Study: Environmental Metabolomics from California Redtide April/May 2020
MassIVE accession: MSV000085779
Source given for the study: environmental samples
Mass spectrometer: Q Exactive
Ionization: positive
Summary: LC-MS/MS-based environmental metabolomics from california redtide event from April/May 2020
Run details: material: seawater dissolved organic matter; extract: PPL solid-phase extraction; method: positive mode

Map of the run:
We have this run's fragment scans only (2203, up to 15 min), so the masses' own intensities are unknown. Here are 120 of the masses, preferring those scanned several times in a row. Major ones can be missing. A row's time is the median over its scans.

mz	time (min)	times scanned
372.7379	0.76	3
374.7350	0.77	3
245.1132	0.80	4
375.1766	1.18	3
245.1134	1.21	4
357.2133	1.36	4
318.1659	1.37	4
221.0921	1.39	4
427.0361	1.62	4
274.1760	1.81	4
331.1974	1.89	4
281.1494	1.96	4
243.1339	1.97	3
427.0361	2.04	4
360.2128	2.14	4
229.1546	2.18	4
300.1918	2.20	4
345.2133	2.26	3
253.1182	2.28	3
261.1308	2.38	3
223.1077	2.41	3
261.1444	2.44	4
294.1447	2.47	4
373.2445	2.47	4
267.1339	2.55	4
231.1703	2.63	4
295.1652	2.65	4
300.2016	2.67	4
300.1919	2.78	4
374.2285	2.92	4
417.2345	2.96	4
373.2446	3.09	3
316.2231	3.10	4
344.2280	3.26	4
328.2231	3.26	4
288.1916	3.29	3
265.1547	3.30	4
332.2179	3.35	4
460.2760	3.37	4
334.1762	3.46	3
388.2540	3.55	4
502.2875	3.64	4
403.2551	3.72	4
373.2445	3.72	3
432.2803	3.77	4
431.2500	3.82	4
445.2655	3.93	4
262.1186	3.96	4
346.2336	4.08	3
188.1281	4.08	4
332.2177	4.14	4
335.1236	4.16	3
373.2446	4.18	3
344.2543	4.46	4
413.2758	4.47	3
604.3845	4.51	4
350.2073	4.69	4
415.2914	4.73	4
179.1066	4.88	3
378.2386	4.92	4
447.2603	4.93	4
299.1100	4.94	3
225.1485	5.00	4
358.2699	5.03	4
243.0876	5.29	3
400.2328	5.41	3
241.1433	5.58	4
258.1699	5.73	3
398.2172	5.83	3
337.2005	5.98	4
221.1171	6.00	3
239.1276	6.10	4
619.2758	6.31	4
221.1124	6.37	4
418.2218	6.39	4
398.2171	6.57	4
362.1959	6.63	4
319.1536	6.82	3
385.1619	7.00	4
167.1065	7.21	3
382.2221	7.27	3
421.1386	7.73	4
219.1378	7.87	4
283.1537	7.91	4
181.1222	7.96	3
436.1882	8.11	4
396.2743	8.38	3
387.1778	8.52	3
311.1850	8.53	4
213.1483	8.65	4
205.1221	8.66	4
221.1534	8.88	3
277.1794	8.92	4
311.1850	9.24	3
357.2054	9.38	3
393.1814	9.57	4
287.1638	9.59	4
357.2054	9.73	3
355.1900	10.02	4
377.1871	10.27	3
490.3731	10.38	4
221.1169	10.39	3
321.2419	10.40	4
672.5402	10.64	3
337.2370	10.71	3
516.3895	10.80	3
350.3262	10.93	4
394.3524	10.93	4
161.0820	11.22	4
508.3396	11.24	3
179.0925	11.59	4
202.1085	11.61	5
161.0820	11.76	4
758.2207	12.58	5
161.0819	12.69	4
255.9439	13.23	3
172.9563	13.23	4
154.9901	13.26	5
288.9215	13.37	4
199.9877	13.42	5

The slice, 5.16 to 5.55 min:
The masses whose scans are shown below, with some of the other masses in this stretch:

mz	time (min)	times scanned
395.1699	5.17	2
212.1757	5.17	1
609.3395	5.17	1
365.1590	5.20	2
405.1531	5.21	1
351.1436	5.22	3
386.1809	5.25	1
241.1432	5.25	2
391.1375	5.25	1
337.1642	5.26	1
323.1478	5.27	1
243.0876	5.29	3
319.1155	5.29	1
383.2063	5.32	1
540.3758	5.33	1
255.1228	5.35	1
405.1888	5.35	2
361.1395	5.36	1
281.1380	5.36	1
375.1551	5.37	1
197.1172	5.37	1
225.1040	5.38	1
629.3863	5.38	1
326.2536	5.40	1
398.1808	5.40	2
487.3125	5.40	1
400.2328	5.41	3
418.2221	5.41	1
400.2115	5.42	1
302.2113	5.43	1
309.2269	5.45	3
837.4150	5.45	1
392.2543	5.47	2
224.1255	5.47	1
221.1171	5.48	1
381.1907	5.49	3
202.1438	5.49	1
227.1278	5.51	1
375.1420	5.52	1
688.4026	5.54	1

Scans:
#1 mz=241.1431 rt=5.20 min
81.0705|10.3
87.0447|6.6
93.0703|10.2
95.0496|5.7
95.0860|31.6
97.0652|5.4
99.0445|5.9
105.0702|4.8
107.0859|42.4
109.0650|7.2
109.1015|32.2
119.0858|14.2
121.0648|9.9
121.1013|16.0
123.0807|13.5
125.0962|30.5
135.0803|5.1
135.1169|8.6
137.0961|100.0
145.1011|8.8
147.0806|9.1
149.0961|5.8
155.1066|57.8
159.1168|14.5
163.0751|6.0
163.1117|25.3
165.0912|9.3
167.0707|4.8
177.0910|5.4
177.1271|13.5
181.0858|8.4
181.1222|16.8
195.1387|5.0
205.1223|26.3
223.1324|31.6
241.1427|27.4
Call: Likely formula C13H20O4 ([M+H]+, ion C13H21O4+). (p = 0.77).
Fragment ions:
  81.0705: C6H9+
  87.0447: C4H7O2+
  93.0703: C7H9+
  95.0496: C6H7O+
  95.0860: C7H11+
  97.0652: C6H9O+
  99.0445: C5H7O2+
  105.0702: C8H9+
  107.0859: C8H11+
  109.0650: C7H9O+
  109.1015: C8H13+
  119.0858: C9H11+
  121.0648: C8H9O+
  121.1013: C9H13+
  123.0807: C8H11O+
  125.0962: C8H13O+
  135.0803: C9H11O+
  135.1169: C10H15+
  137.0961: C9H13O+
  145.1011: C11H13+
  147.0806: C10H11O+
  149.0961: C10H13O+
  155.1066: C9H15O2+
  159.1168: C12H15+
  163.0751: C10H11O2+
  163.1117: C11H15O+
  165.0912: C10H13O2+
  167.0707: C9H11O3+
  177.0910: C11H13O2+
  177.1271: C12H17O+
  181.0858: C10H13O3+
  181.1222: C11H17O2+
  195.1387: C12H19O2+
  205.1223: C13H17O2+
  223.1324: C13H19O3+
  241.1427: C13H21O4+ (precursor)

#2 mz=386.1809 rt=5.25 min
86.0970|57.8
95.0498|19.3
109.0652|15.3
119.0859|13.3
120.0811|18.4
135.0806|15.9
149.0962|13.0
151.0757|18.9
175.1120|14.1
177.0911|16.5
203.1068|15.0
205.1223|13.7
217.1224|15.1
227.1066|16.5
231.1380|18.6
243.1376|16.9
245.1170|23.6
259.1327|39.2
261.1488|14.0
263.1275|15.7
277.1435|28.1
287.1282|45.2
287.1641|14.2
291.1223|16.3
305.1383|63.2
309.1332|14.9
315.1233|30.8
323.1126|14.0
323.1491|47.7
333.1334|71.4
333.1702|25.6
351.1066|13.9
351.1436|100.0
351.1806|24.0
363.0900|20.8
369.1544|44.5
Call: The ion is C18H28NO8+. (p = 1.00).
Fragment ions:
  95.0498: C6H7O+
  109.0652: C7H9O+
  119.0859: C9H11+
  135.0806: C9H11O+
  149.0962: C10H13O+
  151.0757: C9H11O2+
  175.1120: C12H15O+
  177.0911: C11H13O2+
  203.1068: C13H15O2+
  205.1223: C13H17O2+
  217.1224: C14H17O2+
  227.1066: C15H15O2+
  231.1380: C15H19O2+
  243.1376: C16H19O2+
  245.1170: C15H17O3+
  259.1327: C16H19O3+
  261.1488: C16H21O3+
  263.1275: C15H19O4+
  277.1435: C16H21O4+
  287.1282: C17H19O4+
  291.1223: C16H19O5+
  305.1383: C17H21O5+
  309.1332: C16H21O6+
  315.1233: C18H19O5+
  323.1126: C16H19O7+
  323.1491: C17H23O6+
  333.1334: C18H21O6+
  351.1436: C18H23O7+
  369.1544: C18H25O8+

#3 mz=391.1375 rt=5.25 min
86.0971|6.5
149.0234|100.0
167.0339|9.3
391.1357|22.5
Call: Fragments with one fitting formula: 86.0971 C5H12N+. Candidate ion formulas, none certain: C19H20N4NaO4+, score 0.12; C15H24ClN4O6+, score 0.09.

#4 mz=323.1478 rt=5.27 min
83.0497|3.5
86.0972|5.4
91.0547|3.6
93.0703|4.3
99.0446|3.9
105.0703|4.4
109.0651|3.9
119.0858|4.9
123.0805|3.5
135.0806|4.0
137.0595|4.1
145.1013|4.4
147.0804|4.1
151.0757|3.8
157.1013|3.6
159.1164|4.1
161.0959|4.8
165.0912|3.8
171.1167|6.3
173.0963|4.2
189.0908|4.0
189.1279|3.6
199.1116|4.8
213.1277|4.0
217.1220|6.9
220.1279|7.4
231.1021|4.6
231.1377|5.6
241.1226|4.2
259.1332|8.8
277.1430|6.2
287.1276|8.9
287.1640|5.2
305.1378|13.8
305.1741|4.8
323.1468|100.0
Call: Losses from the precursor: H2O to 305.1378, 2 H2O to 287.1276, CH2O2 to 277.1430, CH2O2 + H2O to 259.1332. Fragments with one fitting formula: 171.1167 C13H15+, 159.1164 C12H15+, 157.1013 C12H13+, 151.0757 C9H11O2+, 145.1013 C11H13+, 135.0806 C9H11O+, 123.0805 C8H11O+, 119.0858 C9H11+, 109.0651 C7H9O+, 105.0703 C8H9+, 99.0446 C5H7O2+, 93.0703 C7H9+, 91.0547 C7H7+, 83.0497 C5H7O+. Commonly read as 91.0547 (benzyl or tropylium), though other structures fit.

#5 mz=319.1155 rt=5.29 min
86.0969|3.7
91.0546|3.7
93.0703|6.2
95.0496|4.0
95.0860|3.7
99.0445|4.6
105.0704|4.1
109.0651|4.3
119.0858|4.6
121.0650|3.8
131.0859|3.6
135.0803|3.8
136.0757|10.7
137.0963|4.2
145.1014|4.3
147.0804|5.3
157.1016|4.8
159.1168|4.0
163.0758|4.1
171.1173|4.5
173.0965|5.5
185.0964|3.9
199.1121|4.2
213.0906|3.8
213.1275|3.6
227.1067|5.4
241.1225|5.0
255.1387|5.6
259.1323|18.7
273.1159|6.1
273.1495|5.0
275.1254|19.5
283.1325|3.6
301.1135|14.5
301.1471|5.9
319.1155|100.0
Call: Losses from the precursor: CO2 to 275.1254. Fragments with one fitting formula: 159.1168 C12H15+, 157.1016 C12H13+, 145.1014 C11H13+, 137.0963 C9H13O+, 136.0757 C8H10NO+, 135.0803 C9H11O+, 131.0859 C10H11+, 121.0650 C8H9O+, 119.0858 C9H11+, 109.0651 C7H9O+, 105.0704 C8H9+, 99.0445 C5H7O2+, 95.0860 C7H11+, 95.0496 C6H7O+, 93.0703 C7H9+, 91.0546 C7H7+, 86.0969 C5H12N+. Commonly read as 136.0757 (tyrosine immonium), 91.0546 (benzyl or tropylium), 86.0969 (leucine or isoleucine immonium), though other structures fit.

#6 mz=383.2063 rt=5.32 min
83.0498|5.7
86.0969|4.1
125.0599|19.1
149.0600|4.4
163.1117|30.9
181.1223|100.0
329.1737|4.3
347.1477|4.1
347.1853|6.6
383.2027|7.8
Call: Best ion formula, uncertain: C20H31O7+. (p = 0.81).
Fragment ions:
  83.0498: C5H7O+
  125.0599: C7H9O2+
  149.0600: C9H9O2+
  163.1117: C11H15O+
  181.1223: C11H17O2+
  347.1853: C20H27O5+
  383.2027: C20H31O7+ (precursor)

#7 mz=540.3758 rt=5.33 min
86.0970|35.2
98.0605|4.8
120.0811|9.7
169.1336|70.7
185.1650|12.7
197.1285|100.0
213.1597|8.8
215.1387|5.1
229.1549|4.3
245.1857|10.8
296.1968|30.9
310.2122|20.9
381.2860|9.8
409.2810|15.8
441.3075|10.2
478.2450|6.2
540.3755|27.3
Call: Likely formula C27H49N5O6 ([M+H]+, ion C27H50N5O6+). (p = 0.99). Class: Polypeptides.
Fragment ions:
  86.0970: C5H12N+
  98.0605: C5H8NO+
  120.0811: C8H10N+
  169.1336: C9H17N2O+
  185.1650: C10H21N2O+
  197.1285: C10H17N2O2+
  213.1597: C11H21N2O2+
  215.1387: C10H19N2O3+
  229.1549: C11H21N2O3+
  245.1857: C12H25N2O3+
  296.1968: C15H26N3O3+
  310.2122: C16H28N3O3+
  381.2860: C20H37N4O3+
  409.2810: C21H37N4O4+
  441.3075: C22H41N4O5+
  540.3755: C27H50N5O6+ (precursor)

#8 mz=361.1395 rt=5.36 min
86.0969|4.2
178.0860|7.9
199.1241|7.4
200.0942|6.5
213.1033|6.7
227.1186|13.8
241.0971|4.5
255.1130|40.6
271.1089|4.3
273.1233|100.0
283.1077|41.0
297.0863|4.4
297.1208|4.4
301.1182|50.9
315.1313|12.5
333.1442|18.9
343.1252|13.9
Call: Likely formula C18H20N2O6 ([M+H]+, ion C18H21N2O6+). (p = 0.95).
Fragment ions:
  86.0969: C5H12N+
  178.0860: C10H12NO2+
  199.1241: C13H15N2+
  213.1033: C13H13N2O+
  227.1186: C14H15N2O+
  241.0971: C14H13N2O2+
  255.1130: C15H15N2O2+
  271.1089: C15H15N2O3+
  273.1233: C15H17N2O3+
  283.1077: C16H15N2O3+
  297.0863: C16H13N2O4+
  301.1182: C16H17N2O4+
  333.1442: C17H21N2O5+
Ranked candidates for C18H20N2O6 [M+H]+:
  CC1=C(CCC(=O)O)C(=Cc2[nH]c(C=O)c(C)c2CCC(=O)O)NC1=O (in silico) (9%)
  Cc1c(-c2[nH]c(C=O)c(CCC(=O)O)c2C)[nH]c(C=O)c1CCC(=O)O (in silico) (3%)
  Cc1c(C=O)[nH]c(-c2[nH]c(C=O)c(C)c2CCC(=O)O)c1CCC(=O)O (in silico) (3%)
  other (85%)

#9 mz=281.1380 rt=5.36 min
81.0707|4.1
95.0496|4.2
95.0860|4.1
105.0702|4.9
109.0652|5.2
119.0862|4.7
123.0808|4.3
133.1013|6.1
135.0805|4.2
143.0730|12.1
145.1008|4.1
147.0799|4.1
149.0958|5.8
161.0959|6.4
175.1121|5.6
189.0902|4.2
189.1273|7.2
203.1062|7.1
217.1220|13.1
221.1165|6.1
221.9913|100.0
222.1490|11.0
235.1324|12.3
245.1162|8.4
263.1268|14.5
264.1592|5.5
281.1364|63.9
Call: Losses from the precursor: H2O to 263.1268, CH2O2 to 235.1324, CH2O2 + H2O to 217.1220. Fragments with one fitting formula: 133.1013 C10H13+, 109.0652 C7H9O+.

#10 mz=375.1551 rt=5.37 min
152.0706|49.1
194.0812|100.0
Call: Likely formula C19H22N2O6 ([M+H]+, ion C19H23N2O6+). (p = 0.80).
Fragment ions:
  152.0706: C8H10NO2+
  194.0812: C10H12NO3+
Ranked candidates for C19H22N2O6 [M+H]+:
  Cc1c(C=O)[nH]c(Cc2[nH]c(C=O)c(C)c2CCC(=O)O)c1CCC(=O)O (46%)
  Cc1c(Cc2[nH]c(C=O)c(CCC(=O)O)c2C)[nH]c(C=O)c1CCC(=O)O (in silico) (3%)
  other (51%)

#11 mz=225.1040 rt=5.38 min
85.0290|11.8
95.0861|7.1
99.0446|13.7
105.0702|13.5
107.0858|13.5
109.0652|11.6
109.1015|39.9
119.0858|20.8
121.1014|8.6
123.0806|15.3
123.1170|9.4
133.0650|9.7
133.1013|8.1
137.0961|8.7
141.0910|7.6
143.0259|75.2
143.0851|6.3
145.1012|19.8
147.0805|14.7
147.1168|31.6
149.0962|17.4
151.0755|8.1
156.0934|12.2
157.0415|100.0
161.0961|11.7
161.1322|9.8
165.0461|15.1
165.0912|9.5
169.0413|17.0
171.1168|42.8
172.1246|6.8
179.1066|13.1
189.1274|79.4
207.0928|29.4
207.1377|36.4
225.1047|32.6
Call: Likely formula C13H17ClO ([M+H]+, ion C13H18ClO+). (p = 0.89).
Fragment ions:
  95.0861: C7H11+
  105.0702: C8H9+
  107.0858: C8H11+
  109.0652: C7H9O+
  109.1015: C8H13+
  119.0858: C9H11+
  121.1014: C9H13+
  123.0806: C8H11O+
  123.1170: C9H15+
  133.0650: C9H9O+
  133.1013: C10H13+
  137.0961: C9H13O+
  143.0259: C7H8ClO+
  143.0851: C11H11+
  145.1012: C11H13+
  147.0805: C10H11O+
  147.1168: C11H15+
  149.0962: C10H13O+
  157.0415: C8H10ClO+
  161.0961: C11H13O+
  161.1322: C12H17+
  165.0461: C10H10Cl+
  169.0413: C9H10ClO+
  171.1168: C13H15+
  189.1274: C13H17O+
  207.0928: C13H16Cl+
  225.1047: C13H18ClO+ (precursor)

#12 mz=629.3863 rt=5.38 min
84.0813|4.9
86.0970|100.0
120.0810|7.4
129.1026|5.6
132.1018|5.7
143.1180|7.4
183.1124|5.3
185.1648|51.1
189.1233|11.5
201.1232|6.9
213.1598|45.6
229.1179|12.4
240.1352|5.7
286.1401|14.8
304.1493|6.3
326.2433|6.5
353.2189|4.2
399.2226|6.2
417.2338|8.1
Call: Likely formula C29H52N6O9 ([M+H]+, ion C29H53N6O9+). (p = 0.99). Class: Carboxylic acids and derivatives.
Fragment ions:
  84.0813: C5H10N+
  86.0970: C5H12N+
  120.0810: C8H10N+
  129.1026: C6H13N2O+
  132.1018: C6H14NO2+
  143.1180: C7H15N2O+
  183.1124: C9H15N2O2+
  185.1648: C10H21N2O+
  189.1233: C8H17N2O3+
  201.1232: C9H17N2O3+
  213.1598: C11H21N2O2+
  229.1179: C10H17N2O4+
  240.1352: C11H18N3O3+
  286.1401: C12H20N3O5+
  326.2433: C17H32N3O3+
  353.2189: C17H29N4O4+
  417.2338: C18H33N4O7+

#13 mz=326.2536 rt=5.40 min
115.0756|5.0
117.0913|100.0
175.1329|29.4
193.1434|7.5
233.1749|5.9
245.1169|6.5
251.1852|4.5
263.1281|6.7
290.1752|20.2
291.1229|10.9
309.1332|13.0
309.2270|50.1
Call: Likely formula C15H32O6 ([M+NH4]+, ion C15H36NO6+). (p = 0.99). Class: Organooxygen compounds.
Fragment ions:
  115.0756: C6H11O2+
  117.0913: C6H13O2+
  175.1329: C9H19O3+
  193.1434: C9H21O4+
  233.1749: C12H25O4+
  251.1852: C12H27O5+
  309.2270: C15H33O6+

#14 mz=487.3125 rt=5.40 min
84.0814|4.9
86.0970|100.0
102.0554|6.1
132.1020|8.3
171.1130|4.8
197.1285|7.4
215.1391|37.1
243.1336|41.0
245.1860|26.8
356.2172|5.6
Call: Likely formula C23H42N4O7 ([M+H]+, ion C23H43N4O7+). (p = 0.97).
Fragment ions:
  84.0814: C5H10N+
  86.0970: C5H12N+
  102.0554: C4H8NO2+
  132.1020: C6H14NO2+
  171.1130: C8H15N2O2+
  197.1285: C10H17N2O2+
  215.1391: C10H19N2O3+
  243.1336: C11H19N2O4+
  245.1860: C12H25N2O3+
  356.2172: C17H30N3O5+

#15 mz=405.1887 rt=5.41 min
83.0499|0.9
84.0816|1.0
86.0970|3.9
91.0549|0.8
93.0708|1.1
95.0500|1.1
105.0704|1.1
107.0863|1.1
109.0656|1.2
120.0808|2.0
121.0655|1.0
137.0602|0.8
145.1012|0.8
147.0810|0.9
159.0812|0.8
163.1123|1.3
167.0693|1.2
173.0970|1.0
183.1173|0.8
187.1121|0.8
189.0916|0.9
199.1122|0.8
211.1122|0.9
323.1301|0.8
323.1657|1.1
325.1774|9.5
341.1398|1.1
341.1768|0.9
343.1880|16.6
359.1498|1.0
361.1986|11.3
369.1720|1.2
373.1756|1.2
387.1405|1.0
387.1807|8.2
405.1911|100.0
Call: Losses from the precursor: CO2 to 361.1986. Fragments with one fitting formula: 163.1123 C11H15O+, 121.0655 C8H9O+, 120.0808 C8H10N+, 105.0704 C8H9+, 86.0970 C5H12N+. Commonly read as 86.0970 (leucine or isoleucine immonium), though other structures fit.

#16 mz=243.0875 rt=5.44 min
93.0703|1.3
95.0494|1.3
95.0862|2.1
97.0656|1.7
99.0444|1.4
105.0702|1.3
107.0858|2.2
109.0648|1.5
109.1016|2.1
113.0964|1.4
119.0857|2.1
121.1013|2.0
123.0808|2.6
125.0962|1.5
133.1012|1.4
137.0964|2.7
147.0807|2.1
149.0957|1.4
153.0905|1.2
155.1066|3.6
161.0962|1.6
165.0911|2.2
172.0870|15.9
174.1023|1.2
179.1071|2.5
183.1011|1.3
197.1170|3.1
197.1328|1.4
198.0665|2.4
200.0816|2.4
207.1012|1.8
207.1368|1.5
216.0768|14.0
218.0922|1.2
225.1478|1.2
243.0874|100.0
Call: Likely lumichrome, Cc1cc2nc3[nH]c(=O)[nH]c(=O)c3nc2cc1C or a close isomer (C12H10N4O2, [M+H]+). (p = 0.87).
Fragment ions:
  95.0494: C6H7O+
  99.0444: C5H7O2+
  105.0702: C8H9+
  119.0857: C9H11+
  147.0807: C10H11O+
  172.0870: C10H10N3+
  198.0665: C11H8N3O+
  200.0816: C11H10N3O+
  216.0768: C11H10N3O2+
  243.0874: C12H11N4O2+ (precursor)

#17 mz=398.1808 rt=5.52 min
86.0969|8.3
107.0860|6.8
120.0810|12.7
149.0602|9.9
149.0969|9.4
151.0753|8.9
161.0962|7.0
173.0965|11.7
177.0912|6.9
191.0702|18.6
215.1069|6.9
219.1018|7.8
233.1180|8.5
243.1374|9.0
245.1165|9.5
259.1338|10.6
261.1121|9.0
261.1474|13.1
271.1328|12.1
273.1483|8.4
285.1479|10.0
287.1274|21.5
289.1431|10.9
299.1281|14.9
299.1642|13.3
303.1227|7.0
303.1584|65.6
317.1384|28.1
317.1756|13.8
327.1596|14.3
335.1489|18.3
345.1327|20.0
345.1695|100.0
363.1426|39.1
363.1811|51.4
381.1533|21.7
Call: Likely formula C19H24O8 ([M+NH4]+, ion C19H28NO8+).

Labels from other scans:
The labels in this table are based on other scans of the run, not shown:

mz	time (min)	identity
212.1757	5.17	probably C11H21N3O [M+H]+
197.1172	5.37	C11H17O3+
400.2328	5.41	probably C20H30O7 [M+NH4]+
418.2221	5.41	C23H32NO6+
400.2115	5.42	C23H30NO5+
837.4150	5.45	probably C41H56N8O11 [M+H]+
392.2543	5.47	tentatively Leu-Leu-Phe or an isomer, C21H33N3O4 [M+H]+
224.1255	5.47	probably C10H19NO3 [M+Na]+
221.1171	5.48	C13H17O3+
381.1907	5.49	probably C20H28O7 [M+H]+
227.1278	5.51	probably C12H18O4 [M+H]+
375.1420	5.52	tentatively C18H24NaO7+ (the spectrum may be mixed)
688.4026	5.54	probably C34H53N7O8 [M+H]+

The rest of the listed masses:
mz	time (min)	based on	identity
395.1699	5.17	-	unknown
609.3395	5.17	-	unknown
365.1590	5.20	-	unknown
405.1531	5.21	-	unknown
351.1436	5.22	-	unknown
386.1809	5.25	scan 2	C18H28NO8+
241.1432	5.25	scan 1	probably C13H20O4 [M+H]+
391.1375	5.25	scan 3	unknown
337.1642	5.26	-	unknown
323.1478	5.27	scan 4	unknown
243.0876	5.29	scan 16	likely lumichrome or an isomer, C12H10N4O2 [M+H]+
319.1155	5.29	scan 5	unknown
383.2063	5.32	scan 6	tentatively C20H31O7+
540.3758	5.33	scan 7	probably C27H49N5O6 [M+H]+
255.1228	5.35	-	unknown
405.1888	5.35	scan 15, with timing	probably [M+Na]+ of the molecule that gives 400.2328 (C20H30O7)
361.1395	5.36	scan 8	probably C18H20N2O6 [M+H]+
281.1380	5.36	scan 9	unknown
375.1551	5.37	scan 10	probably C19H22N2O6 [M+H]+
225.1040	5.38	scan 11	probably C13H17ClO [M+H]+
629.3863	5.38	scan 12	probably C29H52N6O9 [M+H]+
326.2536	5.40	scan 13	probably C15H32O6 [M+NH4]+
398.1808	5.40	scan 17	probably C19H24O8 [M+NH4]+
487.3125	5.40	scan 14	probably C23H42N4O7 [M+H]+
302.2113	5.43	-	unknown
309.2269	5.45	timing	probably [M+H]+ of the molecule that gives 326.2536 (C15H32O6)
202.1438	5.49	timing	probably [M+H]+ of the molecule that gives 224.1255 (C10H19NO3)

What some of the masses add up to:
- At 5.40 min, 2 masses probably come from one molecule, C15H32O6: 326.2536 [M+NH4]+ and 309.2269 [M+H]+.
- At 5.41 min, 2 masses probably come from one molecule, C20H30O7: 400.2328 [M+NH4]+ and 405.1888 [M+Na]+.
- At 5.47 min, 2 masses probably come from one molecule, C10H19NO3: 224.1255 [M+Na]+ and 202.1438 [M+H]+.